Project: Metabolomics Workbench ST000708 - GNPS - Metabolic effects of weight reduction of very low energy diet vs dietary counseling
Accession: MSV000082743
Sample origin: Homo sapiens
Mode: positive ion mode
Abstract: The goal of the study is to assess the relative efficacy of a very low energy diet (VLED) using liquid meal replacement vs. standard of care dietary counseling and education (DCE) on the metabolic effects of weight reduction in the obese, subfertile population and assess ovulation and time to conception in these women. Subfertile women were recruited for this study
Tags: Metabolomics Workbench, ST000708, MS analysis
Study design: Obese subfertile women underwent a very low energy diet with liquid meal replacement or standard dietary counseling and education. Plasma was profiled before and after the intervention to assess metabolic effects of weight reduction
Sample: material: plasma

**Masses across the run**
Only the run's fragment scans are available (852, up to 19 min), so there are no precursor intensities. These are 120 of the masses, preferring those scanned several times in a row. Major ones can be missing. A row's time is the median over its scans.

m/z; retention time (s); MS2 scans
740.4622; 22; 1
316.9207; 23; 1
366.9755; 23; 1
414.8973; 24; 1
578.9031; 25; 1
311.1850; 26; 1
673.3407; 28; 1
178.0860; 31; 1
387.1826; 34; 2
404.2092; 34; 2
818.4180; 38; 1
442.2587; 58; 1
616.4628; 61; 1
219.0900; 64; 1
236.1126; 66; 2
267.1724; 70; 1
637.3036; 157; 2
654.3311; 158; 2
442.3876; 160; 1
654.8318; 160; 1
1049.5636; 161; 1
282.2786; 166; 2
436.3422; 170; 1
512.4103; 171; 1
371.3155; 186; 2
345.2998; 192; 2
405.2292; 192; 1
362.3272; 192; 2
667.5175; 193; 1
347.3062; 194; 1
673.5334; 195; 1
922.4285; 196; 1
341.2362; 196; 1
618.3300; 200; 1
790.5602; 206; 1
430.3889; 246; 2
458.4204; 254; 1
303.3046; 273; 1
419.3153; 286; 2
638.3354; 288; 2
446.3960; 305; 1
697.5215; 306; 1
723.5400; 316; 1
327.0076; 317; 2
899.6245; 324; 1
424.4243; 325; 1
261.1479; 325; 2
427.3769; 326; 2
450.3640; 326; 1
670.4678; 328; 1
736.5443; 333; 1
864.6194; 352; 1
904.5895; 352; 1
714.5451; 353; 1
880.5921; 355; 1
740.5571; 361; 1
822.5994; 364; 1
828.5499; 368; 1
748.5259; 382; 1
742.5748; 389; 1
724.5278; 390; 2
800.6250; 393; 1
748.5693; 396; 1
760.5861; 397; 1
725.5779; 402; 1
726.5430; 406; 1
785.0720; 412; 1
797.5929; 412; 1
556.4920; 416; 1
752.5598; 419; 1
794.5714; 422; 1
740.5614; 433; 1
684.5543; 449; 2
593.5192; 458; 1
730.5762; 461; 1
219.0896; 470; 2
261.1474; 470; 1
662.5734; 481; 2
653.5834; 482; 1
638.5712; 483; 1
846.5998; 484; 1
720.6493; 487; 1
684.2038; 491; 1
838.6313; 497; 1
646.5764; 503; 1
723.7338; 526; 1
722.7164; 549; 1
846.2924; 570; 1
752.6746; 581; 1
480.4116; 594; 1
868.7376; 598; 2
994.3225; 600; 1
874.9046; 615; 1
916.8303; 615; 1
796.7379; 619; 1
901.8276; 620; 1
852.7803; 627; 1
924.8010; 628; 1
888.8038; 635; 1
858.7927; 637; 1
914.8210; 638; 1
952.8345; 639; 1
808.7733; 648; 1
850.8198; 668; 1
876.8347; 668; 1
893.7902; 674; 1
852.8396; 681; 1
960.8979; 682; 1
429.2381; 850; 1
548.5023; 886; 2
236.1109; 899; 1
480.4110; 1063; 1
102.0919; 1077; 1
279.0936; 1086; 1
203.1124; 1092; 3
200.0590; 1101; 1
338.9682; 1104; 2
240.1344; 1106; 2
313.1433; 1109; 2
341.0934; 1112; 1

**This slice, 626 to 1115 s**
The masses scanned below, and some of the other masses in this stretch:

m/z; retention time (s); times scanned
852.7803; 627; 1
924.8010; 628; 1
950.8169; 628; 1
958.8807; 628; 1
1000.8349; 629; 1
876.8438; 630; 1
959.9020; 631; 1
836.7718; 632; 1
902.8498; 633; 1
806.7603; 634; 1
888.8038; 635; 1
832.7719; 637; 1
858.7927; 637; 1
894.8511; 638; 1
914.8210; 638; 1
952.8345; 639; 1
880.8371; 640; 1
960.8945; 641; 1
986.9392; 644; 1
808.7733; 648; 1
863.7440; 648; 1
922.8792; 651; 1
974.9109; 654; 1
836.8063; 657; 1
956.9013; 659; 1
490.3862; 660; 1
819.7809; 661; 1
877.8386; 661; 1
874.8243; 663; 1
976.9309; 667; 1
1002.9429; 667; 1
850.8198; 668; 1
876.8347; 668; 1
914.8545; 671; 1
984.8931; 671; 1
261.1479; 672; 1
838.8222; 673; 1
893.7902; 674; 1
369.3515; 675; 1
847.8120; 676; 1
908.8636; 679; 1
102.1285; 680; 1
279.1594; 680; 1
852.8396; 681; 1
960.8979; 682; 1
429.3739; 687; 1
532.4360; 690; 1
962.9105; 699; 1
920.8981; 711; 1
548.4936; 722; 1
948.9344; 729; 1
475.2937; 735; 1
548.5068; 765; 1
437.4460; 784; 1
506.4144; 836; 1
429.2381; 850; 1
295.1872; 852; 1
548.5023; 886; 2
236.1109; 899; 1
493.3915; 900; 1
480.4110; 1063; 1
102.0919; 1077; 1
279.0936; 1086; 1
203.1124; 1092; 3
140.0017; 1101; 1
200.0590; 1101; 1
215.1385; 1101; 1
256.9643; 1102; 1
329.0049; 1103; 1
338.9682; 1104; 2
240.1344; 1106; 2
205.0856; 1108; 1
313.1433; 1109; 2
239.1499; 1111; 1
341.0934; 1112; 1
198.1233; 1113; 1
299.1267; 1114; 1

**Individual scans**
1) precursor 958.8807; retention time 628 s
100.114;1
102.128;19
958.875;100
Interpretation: Tentative composition C61H116NO6+.

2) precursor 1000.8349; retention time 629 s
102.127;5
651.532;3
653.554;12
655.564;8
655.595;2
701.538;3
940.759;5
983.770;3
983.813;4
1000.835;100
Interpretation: Tentative composition C65H110NO6+.
Peak assignments:
- 651.532: C43H71O4+
- 655.564: C43H75O4+
- 701.538: C46H71NO4+•
- 1000.835: precursor

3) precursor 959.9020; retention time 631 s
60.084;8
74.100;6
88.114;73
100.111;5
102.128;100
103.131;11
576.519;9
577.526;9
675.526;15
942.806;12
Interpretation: Small ions: 102.128 C6H16N+, 100.111 C6H14N+.

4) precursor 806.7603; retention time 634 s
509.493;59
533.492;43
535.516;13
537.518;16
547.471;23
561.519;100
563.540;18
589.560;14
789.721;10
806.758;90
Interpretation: Tentative composition C51H100NO5+. This scan alone may not settle the call.

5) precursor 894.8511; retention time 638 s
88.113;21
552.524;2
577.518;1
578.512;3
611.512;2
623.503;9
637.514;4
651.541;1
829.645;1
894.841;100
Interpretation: The ion is C56H112NO6+. Likely class: Glycerolipids. This scan alone may not settle the call.

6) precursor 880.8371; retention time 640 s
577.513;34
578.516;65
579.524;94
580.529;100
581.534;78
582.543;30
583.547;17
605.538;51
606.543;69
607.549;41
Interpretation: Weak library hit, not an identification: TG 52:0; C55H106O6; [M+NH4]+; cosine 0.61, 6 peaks.

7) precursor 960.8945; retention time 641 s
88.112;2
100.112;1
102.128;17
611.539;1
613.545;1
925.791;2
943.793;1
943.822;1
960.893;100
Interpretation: Tentative composition C61H118NO6+.

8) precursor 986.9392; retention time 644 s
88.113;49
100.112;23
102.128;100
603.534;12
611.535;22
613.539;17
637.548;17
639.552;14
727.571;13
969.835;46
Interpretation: Small ions: 102.128 C6H16N+, 100.112 C6H14N+, 88.113 C5H14N+.

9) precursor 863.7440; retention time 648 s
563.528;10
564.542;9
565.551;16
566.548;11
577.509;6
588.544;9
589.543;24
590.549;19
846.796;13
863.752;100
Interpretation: Tentative composition C55H100NaO5+. Another ion of the same compound would help confirm this.

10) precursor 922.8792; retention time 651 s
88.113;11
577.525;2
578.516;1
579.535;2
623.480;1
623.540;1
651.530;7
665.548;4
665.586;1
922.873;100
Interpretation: Tentative composition C58H116NO6+.

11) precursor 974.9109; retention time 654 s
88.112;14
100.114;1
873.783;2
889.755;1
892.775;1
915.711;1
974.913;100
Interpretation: Tentative composition C62H120NO6+. This scan alone may not settle the call.

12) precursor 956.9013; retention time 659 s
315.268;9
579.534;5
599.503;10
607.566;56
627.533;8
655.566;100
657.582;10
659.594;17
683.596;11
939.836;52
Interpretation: Tentative composition C62H118NO5+.

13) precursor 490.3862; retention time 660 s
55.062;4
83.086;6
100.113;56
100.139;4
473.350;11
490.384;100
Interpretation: Formula candidates: C30H52NO4+ 0.15. Small ions: 100.113 C6H14N+, 83.086 C6H11+.

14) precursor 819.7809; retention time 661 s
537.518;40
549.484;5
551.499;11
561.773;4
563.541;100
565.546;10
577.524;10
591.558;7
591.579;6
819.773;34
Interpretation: Tentative composition C53H103O5+. Another ion of the same compound would help confirm this.
Peak assignments:
- 549.484: C35H65O4+
- 563.541: C37H71O3+
- 819.773: precursor

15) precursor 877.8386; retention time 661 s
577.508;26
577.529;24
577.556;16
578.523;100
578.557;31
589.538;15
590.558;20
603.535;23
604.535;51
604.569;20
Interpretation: Tentative composition C56H110NO5+. The selected precursor is its M+1 isotope peak.

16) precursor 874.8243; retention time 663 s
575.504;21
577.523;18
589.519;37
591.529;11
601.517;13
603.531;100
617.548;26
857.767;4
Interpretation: Tentative composition C56H108NO5+. Another ion of the same compound would help confirm this.
Peak assignments:
- 575.504: C37H67O4+
- 589.519: C38H69O4+
- 603.531: C39H71O4+
- 617.548: C40H73O4+

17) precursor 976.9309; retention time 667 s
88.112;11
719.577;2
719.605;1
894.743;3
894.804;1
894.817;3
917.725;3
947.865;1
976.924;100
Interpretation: Tentative composition C62H122NO6+. This scan alone may not settle the call.

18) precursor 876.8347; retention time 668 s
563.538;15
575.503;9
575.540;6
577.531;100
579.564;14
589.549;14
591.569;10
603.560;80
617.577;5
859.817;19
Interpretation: Tentative composition C56H110NO5+. This scan alone may not settle the call.

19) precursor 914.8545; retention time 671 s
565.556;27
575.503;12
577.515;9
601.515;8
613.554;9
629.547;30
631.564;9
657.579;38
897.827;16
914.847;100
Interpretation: Ion C59H112NO5+, likely [M+NH4]+ of C59H108O5; structure open. Likely class: Glycerolipids.
Peak assignments:
- 565.556: C37H73O3+
- 575.503: C37H67O4+
- 577.515: C37H69O4+
- 601.515: C39H69O4+
- 613.554: C41H73O3+
- 629.547: C41H73O4+
- 631.564: C41H75O4+
- 657.579: C43H77O4+
- 897.827: C59H109O5+ (loss of NH3)
- 914.847: precursor

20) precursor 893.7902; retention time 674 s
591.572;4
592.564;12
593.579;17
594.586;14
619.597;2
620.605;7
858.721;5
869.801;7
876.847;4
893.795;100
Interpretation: The ion is C57H106NaO5+. Another ion of the same compound would help confirm this.

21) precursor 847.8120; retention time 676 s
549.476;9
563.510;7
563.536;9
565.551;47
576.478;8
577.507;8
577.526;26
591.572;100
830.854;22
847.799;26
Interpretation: Tentative composition C55H107O5+.
Peak assignments:
- 563.536: C37H71O3+
- 565.551: C37H73O3+
- 591.572: C39H75O3+

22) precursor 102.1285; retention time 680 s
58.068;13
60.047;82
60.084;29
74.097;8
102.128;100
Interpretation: Tentative composition C6H16N+. Much of the strong signal is not assigned to this ion.

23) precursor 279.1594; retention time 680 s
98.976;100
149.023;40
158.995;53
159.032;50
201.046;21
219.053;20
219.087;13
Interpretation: Reads as calcium adduct ion (CaC10H27N2O4+).

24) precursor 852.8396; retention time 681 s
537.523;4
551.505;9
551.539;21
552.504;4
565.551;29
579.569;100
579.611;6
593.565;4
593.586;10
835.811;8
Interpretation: Ion C54H110NO5+, likely [M+NH4]+ of C54H106O5; structure open.
Peak assignments:
- 537.523: C35H69O3+
- 551.539: C36H71O3+
- 565.551: C37H73O3+
- 579.569: C38H75O3+
- 579.611: C39H79O2+
- 593.586: C39H77O3+
- 835.811: C54H107O5+ (loss of NH3)

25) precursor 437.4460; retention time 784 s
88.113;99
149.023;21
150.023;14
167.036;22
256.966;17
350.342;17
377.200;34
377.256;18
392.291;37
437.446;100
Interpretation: Small ions: 88.113 C5H14N+.

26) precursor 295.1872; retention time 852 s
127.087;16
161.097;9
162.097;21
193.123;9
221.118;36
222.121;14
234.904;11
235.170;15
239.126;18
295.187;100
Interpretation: Not annotated.

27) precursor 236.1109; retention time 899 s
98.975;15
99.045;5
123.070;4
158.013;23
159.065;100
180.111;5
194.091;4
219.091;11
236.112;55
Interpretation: Tentatively triacetin, CC(=O)OCC(COC(C)=O)OC(C)=O or a related isomer (C9H14O6, [M+NH4]+). Likely class: Carboxylic acids and derivatives.
Peak assignments:
- 159.065: C7H11O4+ (loss of C2H7NO2)
- 236.112: precursor
Chance of each structure for C9H14O6 [M+NH4]+:
- triacetin, CC(=O)OCC(COC(C)=O)OC(C)=O: 30%
- 1,1-diacetyloxypropan-2-yl acetate, CC(=O)OC(C)C(OC(C)=O)OC(C)=O: 11%
- 3,3-diacetyloxypropyl acetate, CC(=O)OCCC(OC(C)=O)OC(C)=O: 4%
- something else: 55%

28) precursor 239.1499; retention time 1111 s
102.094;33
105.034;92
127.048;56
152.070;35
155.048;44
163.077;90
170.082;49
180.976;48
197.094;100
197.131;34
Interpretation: Not annotated.

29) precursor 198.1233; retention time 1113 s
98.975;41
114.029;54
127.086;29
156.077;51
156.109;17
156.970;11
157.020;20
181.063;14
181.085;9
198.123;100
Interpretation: Tentative composition C9H16N3O2+. This spectrum alone may not be enough to confirm it.
Peak assignments:
- 114.029: C3H4N3O2+ (loss of C6H12)
- 127.086: C6H11N2O+ (loss of C3H5NO)
- 156.077: C6H10N3O2+ (loss of C3H6)
- 198.123: precursor

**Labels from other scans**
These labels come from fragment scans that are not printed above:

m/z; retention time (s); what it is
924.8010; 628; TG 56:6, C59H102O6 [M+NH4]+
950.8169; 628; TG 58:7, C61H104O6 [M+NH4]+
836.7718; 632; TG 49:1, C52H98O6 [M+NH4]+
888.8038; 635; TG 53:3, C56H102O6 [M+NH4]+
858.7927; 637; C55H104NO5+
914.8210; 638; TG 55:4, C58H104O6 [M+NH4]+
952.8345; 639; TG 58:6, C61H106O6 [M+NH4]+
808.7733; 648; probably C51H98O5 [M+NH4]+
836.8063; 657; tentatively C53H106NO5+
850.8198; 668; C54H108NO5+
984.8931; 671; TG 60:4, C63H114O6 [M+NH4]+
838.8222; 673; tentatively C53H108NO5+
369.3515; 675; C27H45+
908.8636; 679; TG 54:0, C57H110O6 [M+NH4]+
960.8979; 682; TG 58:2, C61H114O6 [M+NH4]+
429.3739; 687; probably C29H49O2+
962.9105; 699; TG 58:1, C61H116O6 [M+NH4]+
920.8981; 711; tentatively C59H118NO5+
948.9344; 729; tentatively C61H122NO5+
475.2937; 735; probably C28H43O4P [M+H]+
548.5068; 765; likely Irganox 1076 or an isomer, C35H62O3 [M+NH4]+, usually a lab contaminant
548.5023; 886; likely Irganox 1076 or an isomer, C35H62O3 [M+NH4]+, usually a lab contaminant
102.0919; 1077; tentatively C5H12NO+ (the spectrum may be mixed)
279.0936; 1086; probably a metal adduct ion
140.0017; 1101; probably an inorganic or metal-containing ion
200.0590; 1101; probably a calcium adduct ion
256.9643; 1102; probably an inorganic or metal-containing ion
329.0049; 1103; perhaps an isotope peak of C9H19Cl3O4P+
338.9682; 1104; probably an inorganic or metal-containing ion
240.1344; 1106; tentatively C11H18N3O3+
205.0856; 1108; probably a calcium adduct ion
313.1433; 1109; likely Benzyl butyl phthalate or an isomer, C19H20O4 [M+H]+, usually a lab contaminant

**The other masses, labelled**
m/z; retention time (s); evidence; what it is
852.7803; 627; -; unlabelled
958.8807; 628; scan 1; tentatively C61H116NO6+
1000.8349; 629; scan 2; tentatively C65H110NO6+
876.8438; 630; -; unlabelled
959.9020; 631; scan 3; unlabelled
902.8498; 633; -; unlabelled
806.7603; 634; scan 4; tentatively C51H100NO5+
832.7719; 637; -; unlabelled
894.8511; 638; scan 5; probably C56H112NO6+
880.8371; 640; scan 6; unlabelled
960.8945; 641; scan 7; tentatively C61H118NO6+
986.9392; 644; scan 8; unlabelled
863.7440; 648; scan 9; tentatively C55H100NaO5+
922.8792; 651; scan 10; tentatively C58H116NO6+
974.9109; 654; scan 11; tentatively C62H120NO6+
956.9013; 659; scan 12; tentatively C62H118NO5+
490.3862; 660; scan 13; unlabelled
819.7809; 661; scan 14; tentatively C53H103O5+
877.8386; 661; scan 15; perhaps an isotope peak of C56H110NO5+
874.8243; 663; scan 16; tentatively C56H108NO5+
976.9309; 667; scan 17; tentatively C62H122NO6+
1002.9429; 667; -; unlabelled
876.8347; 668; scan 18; tentatively C56H110NO5+
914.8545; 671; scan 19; probably C59H108O5 [M+NH4]+
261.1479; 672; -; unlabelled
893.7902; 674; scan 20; probably C57H106NaO5+
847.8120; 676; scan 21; tentatively C55H107O5+
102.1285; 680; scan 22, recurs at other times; tentatively C6H16N+ (the spectrum may be mixed) (perhaps background, or a peak's tail)
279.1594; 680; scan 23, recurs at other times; probably a calcium adduct ion (perhaps background, or a peak's tail)
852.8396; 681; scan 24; probably C54H106O5 [M+NH4]+
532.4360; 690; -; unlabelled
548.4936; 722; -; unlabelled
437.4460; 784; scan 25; unlabelled
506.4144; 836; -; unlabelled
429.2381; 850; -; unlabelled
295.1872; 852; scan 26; unlabelled
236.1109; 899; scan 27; tentatively triacetin or an isomer, C9H14O6 [M+NH4]+
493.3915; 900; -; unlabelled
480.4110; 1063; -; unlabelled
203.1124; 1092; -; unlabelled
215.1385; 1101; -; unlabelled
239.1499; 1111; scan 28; unlabelled
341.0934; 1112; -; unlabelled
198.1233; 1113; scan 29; tentatively C9H16N3O2+
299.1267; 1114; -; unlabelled